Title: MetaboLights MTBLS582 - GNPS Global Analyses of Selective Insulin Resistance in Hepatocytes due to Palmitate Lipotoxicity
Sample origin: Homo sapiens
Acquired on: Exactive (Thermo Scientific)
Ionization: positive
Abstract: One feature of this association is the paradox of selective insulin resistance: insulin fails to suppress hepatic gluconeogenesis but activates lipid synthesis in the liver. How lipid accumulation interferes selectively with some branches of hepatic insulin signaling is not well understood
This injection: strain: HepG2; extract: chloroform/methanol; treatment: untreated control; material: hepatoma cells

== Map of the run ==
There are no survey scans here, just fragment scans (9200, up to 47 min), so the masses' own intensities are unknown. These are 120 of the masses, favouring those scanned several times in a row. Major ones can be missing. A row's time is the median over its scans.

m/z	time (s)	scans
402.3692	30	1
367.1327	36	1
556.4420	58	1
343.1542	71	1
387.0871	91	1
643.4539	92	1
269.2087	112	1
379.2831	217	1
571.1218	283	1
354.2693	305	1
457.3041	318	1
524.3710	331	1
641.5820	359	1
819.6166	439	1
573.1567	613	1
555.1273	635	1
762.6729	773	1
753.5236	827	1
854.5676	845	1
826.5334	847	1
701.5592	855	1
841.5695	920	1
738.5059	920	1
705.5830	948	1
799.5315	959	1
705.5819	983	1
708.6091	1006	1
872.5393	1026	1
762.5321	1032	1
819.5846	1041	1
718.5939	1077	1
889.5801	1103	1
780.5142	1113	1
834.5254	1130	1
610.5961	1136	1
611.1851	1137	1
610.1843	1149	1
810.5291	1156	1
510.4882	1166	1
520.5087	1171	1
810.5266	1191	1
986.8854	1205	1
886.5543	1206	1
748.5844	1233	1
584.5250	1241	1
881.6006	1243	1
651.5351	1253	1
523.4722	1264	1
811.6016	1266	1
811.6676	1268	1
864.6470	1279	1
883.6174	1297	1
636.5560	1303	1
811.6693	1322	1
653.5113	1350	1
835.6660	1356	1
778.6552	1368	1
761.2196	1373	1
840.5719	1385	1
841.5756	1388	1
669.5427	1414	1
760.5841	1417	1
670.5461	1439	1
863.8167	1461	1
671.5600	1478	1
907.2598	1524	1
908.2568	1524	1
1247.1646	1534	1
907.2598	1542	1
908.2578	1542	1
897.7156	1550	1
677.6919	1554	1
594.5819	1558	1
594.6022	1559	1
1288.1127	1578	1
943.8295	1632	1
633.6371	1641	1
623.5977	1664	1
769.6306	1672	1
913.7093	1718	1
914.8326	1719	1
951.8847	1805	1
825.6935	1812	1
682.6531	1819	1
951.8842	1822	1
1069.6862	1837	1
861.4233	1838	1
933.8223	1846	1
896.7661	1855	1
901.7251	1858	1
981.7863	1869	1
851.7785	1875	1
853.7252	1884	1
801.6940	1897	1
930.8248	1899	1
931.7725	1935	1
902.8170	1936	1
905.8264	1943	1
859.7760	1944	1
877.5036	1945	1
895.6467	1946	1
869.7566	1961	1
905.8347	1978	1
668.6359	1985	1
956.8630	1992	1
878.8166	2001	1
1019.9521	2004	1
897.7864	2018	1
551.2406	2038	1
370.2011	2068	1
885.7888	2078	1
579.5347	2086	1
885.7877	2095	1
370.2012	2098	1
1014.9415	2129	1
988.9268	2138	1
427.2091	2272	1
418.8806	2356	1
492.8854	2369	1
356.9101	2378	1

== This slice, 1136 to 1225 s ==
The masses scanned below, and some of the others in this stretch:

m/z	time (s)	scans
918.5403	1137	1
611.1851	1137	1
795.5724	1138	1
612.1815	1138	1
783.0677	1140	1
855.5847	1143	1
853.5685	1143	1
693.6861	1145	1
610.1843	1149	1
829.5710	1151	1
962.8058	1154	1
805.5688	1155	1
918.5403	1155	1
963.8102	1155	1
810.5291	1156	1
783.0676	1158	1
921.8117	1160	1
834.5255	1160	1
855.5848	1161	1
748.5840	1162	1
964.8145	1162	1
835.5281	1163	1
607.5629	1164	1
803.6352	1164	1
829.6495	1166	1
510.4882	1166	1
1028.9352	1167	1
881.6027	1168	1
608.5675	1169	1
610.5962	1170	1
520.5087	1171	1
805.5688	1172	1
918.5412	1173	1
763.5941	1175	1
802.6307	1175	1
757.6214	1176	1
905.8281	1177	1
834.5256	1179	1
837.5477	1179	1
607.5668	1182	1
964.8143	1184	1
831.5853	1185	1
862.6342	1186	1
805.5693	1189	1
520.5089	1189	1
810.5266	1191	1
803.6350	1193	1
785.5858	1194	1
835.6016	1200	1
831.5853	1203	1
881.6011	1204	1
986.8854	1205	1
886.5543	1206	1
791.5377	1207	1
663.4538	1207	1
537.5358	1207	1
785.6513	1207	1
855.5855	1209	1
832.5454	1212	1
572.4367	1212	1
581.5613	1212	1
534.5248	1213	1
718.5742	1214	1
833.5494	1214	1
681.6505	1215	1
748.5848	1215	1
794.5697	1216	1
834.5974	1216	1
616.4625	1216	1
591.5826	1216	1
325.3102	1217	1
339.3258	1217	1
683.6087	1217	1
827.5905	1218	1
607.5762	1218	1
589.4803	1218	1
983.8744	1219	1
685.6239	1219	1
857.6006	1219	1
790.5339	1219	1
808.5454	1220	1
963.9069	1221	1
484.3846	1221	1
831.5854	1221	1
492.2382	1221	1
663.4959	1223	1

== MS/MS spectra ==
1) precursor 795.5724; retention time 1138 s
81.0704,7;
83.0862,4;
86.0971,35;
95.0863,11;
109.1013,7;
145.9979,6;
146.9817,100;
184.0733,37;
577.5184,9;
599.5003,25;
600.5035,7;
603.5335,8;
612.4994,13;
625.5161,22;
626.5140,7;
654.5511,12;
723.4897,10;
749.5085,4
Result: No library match. Formula: undetermined. Small ions: 109.1013 C8H13+, 95.0863 C7H11+, 86.0971 C5H12N+, 81.0704 C6H9+.

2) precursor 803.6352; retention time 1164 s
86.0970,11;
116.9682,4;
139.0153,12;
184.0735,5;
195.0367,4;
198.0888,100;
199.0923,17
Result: Ion formula probably C45H89NO8P+. What was isolated is the M+1 isotope of that ion.

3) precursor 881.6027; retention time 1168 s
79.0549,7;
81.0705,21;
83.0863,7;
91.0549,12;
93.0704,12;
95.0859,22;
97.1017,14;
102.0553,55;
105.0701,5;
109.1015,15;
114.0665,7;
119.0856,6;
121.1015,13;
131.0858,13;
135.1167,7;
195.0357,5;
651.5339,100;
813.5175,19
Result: Ion formula probably C48H86N2O10P+. Another ion of the same compound would help confirm this.

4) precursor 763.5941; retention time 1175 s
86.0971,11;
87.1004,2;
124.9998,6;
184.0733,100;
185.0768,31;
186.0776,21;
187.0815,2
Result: Ion formula probably C41H84N2O8P+.

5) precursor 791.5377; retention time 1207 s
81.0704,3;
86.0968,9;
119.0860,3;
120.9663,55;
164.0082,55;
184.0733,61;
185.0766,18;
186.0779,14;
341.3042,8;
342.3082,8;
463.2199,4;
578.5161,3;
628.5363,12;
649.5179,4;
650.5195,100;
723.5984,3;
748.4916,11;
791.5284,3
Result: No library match. Formula: undetermined. Precursor loses C2H8NO4P to 650.5195. Small ions: 86.0968 C5H12N+.

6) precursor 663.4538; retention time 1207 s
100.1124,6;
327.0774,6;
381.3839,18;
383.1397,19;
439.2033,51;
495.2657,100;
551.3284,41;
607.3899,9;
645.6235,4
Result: Ion formula probably C42H64O4P+. This spectrum alone may not be enough to confirm it.

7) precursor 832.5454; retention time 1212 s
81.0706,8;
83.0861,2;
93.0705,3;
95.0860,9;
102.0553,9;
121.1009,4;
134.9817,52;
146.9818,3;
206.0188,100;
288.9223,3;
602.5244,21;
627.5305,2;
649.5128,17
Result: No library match. Formula: undetermined. Small ions: 102.0553 C4H8NO2+, 95.0860 C7H11+, 81.0706 C6H9+.

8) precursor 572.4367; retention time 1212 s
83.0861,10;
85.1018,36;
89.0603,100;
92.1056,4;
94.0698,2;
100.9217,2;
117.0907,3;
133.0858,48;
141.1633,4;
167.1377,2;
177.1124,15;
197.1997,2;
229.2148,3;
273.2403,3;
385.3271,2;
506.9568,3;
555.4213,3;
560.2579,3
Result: [M+NH4]+ of C28H58O10; a weak lead is CCCCCCCCCCOCCOCCOCCOCCOCCOCCOCCOCCOCCO or something close to it.
Chance of each structure for C28H58O10 [M+NH4]+:
0.32 CCCCCCCCCCOCCOCCOCCOCCOCCOCCOCCOCCOCCO
0.04 CC(C)CCCCCCCOCCOCCOCCOCCOCCOCCOCCOCCOCCO
0.64 not listed

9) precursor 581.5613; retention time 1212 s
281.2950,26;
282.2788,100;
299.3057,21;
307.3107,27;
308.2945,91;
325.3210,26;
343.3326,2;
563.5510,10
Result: C36H73N2O3+; most likely C36H72N2O3 as [M+H]+. No structure assigned.

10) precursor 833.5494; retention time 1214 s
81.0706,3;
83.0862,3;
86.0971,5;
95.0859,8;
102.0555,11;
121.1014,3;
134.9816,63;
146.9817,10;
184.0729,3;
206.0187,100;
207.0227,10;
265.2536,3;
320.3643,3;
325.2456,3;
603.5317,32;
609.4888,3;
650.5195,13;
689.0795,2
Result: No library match. Formula: undetermined. Small ions: 102.0555 C4H8NO2+, 95.0859 C7H11+.

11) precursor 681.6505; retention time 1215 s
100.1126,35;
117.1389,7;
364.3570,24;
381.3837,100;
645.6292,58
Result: The ion is C42H85N2O4+.

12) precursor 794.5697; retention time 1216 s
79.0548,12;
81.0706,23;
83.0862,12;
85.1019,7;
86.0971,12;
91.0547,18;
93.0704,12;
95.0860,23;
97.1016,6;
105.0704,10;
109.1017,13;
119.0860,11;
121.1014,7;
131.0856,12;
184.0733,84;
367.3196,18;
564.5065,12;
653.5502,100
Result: The ion is C45H81NO8P+. Likely class: Glycerophospholipids.

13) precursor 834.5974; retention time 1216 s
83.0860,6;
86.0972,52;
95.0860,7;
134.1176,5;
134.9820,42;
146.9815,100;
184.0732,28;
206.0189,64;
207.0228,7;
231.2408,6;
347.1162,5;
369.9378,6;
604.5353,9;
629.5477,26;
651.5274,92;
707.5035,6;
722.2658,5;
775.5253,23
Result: A weak lead: PC 38:3, C46H86NO8P, [M+Na]+.

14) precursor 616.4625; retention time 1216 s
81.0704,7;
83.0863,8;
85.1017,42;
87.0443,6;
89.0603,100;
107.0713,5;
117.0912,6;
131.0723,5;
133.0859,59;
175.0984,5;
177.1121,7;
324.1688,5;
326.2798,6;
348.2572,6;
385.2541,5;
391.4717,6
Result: [M+NH4]+ of C30H62O11; a weak lead is CCCCCCCCCCOCCOCCOCCOCCOCCOCCOCCOCCOCCOCCO or something close to it.
Chance of each structure for C30H62O11 [M+NH4]+:
0.36 CCCCCCCCCCOCCOCCOCCOCCOCCOCCOCCOCCOCCOCCO
0.64 not listed

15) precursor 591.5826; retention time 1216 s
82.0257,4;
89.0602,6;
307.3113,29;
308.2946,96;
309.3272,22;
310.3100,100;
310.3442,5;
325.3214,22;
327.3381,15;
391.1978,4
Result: C38H75N2O2+; most likely C38H74N2O2 as [M+H]+. No structure assigned.

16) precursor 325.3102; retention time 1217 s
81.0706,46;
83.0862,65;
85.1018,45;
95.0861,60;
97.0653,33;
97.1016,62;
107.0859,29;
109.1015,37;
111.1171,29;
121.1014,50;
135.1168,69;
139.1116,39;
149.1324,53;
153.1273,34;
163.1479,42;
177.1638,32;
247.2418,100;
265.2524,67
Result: The ion is C21H41O2+.

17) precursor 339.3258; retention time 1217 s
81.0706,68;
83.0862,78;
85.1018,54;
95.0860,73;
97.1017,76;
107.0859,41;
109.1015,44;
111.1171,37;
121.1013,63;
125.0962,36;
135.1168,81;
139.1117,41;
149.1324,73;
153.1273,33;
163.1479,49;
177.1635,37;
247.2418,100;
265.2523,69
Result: The ion is C22H43O2+. Likely class: Fatty Acyls.

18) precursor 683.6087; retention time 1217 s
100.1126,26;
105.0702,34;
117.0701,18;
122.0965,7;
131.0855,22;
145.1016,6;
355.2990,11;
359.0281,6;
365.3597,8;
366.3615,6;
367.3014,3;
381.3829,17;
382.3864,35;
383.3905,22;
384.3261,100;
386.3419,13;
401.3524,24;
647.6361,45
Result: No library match. Formula: undetermined. Precursor loses HCl to 647.6361. Small ions: 145.1016 C11H13+, 122.0965 C8H12N+, 117.0701 C9H9+, 105.0702 C8H9+, 100.1126 C6H14N+.

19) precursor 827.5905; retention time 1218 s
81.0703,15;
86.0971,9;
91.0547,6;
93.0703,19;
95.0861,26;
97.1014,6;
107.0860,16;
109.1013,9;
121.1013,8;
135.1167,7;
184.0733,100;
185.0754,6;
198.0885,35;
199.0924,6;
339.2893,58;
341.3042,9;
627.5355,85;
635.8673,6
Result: Ion formula probably C45H84N2O9P+.

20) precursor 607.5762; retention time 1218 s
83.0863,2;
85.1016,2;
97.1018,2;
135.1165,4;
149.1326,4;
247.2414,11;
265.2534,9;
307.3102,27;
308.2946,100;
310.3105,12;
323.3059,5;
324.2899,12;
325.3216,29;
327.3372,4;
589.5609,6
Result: C38H75N2O3+; most likely C38H74N2O3 as [M+H]+. No structure assigned.

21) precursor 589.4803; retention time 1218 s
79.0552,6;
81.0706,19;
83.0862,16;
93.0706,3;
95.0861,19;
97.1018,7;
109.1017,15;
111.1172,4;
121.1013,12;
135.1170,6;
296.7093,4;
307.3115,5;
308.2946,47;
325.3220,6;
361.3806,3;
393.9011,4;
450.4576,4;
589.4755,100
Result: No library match. Formula: undetermined. Small ions: 121.1013 C9H13+, 109.1017 C8H13+, 95.0861 C7H11+, 83.0862 C6H11+, 81.0706 C6H9+.

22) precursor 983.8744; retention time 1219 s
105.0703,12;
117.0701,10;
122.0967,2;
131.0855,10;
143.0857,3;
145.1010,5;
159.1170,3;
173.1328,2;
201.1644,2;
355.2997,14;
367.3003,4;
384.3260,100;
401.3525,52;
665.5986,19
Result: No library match. Formula: undetermined. Small ions: 131.0855 C10H11+, 117.0701 C9H9+, 105.0703 C8H9+.

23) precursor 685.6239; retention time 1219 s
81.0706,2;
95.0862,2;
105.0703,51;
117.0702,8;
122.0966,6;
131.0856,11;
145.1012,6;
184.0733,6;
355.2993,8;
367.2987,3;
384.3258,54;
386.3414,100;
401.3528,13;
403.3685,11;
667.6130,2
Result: Ion formula probably C44H81N2O3+.

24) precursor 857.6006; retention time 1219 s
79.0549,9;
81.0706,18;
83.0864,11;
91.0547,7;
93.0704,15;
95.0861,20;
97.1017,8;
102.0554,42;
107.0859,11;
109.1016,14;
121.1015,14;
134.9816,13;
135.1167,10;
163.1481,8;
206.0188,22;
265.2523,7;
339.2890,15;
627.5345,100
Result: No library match. Formula: undetermined. Small ions: 121.1015 C9H13+, 102.0554 C4H8NO2+, 95.0861 C7H11+, 93.0704 C7H9+, 81.0706 C6H9+.

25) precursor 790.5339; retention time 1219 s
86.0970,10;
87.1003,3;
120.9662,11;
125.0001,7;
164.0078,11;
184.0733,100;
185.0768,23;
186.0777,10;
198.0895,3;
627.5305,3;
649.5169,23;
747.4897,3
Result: Ion formula probably C43H78NNaO8P+.

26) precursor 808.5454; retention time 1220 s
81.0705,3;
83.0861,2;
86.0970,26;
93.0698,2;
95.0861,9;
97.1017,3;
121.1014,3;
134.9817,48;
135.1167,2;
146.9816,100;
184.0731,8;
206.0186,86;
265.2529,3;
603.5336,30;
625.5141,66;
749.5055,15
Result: Ion formula probably C43H80NNaO9P+. Another ion of the same compound would help confirm this.

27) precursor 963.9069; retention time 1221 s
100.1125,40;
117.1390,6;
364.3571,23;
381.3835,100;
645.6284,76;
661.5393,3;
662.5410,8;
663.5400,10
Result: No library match. Formula: undetermined. Small ions: 117.1390 C6H17N2+, 100.1125 C6H14N+.

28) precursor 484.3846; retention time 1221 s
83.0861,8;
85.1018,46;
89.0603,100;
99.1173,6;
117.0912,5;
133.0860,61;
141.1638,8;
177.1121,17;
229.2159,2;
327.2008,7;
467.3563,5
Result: [M+NH4]+ of C24H50O8; a weak lead is CCCCCCCCCCOCCOCCOCCOCCOCCOCCOCCO or something close to it.

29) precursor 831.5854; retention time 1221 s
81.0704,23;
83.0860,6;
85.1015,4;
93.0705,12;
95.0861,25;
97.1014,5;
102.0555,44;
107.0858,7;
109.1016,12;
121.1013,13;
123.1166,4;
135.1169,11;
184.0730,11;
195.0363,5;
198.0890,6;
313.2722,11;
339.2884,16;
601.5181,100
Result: A weak lead: PS 38:3, C44H80NO10P, [M+NH4]+.

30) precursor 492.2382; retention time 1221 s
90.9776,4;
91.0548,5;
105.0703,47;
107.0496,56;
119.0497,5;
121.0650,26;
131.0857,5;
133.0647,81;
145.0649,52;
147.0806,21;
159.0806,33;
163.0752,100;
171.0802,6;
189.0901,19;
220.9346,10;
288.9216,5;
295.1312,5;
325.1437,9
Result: C29H34NO6+; most likely C29H30O6 as [M+NH4]+. No structure assigned.
Chance of each structure for C29H30O6 [M+NH4]+:
0.09 c1ccc(OCC2CO2)c(Cc2cccc(Cc3ccccc3OCC3CO3)c2OCC2CO2)c1
0.06 CC(c1ccc(OCC2CO2)cc1)(c1ccc(OCC2CO2)cc1)c1ccc(OCC2CO2)cc1
0.04 c1cc(OCC2CO2)ccc1Cc1ccc(Cc2ccc(OCC3CO3)cc2)c(OCC2CO2)c1
0.81 not listed

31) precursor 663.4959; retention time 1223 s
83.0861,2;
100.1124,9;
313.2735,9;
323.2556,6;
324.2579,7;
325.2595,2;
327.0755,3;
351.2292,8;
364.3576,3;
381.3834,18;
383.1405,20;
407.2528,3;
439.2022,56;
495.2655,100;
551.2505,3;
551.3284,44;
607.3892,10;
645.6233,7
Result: The ion is C41H68NaO5+. Another ion of the same compound would help confirm this. Much of the strong signal is not assigned to this ion.

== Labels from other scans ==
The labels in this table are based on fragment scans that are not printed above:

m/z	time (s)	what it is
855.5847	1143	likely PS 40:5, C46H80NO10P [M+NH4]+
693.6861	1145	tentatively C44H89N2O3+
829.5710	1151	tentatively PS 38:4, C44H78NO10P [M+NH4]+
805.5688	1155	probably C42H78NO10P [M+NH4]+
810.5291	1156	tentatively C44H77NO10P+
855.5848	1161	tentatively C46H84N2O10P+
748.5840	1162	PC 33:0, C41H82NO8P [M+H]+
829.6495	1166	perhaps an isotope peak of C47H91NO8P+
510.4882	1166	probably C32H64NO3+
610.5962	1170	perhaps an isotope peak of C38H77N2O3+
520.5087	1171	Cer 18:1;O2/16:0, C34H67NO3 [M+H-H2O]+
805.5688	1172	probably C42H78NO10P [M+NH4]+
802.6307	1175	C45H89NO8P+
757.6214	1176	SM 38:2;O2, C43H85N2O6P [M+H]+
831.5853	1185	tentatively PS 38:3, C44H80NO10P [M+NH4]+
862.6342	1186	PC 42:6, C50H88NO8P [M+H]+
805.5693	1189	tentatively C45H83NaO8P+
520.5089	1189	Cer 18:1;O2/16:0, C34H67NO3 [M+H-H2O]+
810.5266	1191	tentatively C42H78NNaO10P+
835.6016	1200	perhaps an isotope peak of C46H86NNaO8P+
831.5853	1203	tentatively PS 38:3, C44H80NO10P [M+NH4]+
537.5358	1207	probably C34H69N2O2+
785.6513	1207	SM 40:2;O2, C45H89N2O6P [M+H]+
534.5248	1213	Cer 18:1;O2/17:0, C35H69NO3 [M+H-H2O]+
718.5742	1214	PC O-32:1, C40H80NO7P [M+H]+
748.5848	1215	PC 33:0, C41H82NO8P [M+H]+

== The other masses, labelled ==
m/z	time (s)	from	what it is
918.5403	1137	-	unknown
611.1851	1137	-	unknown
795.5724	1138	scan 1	unknown
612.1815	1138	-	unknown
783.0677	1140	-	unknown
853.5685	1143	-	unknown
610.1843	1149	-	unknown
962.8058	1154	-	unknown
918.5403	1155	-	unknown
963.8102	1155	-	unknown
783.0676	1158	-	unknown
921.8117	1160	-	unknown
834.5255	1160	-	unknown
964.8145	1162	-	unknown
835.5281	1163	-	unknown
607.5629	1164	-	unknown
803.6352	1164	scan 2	perhaps an isotope peak of C45H89NO8P+
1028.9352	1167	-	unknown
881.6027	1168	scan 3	tentatively C48H86N2O10P+
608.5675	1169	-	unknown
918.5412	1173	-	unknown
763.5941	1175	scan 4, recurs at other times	tentatively C41H84N2O8P+ (perhaps background, or a peak's tail)
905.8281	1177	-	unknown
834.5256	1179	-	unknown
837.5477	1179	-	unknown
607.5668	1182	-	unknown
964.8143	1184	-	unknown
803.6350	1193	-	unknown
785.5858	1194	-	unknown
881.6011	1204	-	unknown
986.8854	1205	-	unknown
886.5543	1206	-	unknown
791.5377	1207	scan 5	unknown
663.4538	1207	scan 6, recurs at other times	tentatively C42H64O4P+ (perhaps background, or a peak's tail)
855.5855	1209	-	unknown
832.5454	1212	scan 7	unknown
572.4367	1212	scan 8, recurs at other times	tentatively CCCCCCCCCCOCCOCCOCCOCCOCCOCCOCCOCCOCCO or an isomer, C28H58O10 [M+NH4]+, usually a lab contaminant (perhaps background, or a peak's tail)
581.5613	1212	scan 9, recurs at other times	probably C36H72N2O3 [M+H]+ (perhaps background, or a peak's tail)
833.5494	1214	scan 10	unknown
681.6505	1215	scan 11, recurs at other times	probably C42H85N2O4+ (perhaps background, or a peak's tail)
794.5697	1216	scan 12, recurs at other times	C45H81NO8P+ (perhaps background, or a peak's tail)
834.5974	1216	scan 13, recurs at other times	tentatively PC 38:3, C46H86NO8P [M+Na]+ (perhaps background, or a peak's tail)
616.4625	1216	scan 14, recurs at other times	tentatively CCCCCCCCCCOCCOCCOCCOCCOCCOCCOCCOCCOCCOCCO or an isomer, C30H62O11 [M+NH4]+, usually a lab contaminant (perhaps background, or a peak's tail)
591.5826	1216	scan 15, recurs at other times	probably C38H74N2O2 [M+H]+ (perhaps background, or a peak's tail)
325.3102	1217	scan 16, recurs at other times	C21H41O2+ (perhaps background, or a peak's tail)
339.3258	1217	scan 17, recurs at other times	C22H43O2+ (perhaps background, or a peak's tail)
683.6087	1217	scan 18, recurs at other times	unknown (perhaps background, or a peak's tail)
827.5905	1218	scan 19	tentatively C45H84N2O9P+
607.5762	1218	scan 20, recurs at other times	probably C38H74N2O3 [M+H]+ (perhaps background, or a peak's tail)
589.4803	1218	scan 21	unknown
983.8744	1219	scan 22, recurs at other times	unknown (perhaps background, or a peak's tail)
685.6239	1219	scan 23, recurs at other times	tentatively C44H81N2O3+ (perhaps background, or a peak's tail)
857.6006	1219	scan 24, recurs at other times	unknown (perhaps background, or a peak's tail)
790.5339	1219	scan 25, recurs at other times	tentatively C43H78NNaO8P+ (perhaps background, or a peak's tail)
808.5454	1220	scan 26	tentatively C43H80NNaO9P+
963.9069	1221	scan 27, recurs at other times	unknown (perhaps background, or a peak's tail)
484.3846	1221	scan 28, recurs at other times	tentatively CCCCCCCCCCOCCOCCOCCOCCOCCOCCOCCO or an isomer, C24H50O8 [M+NH4]+, usually a lab contaminant (perhaps background, or a peak's tail)
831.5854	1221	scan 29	tentatively PS 38:3, C44H80NO10P [M+NH4]+
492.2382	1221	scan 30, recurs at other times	probably C29H30O6 [M+NH4]+ (perhaps background, or a peak's tail)
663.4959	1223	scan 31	probably C41H68NaO5+ (the spectrum may be mixed)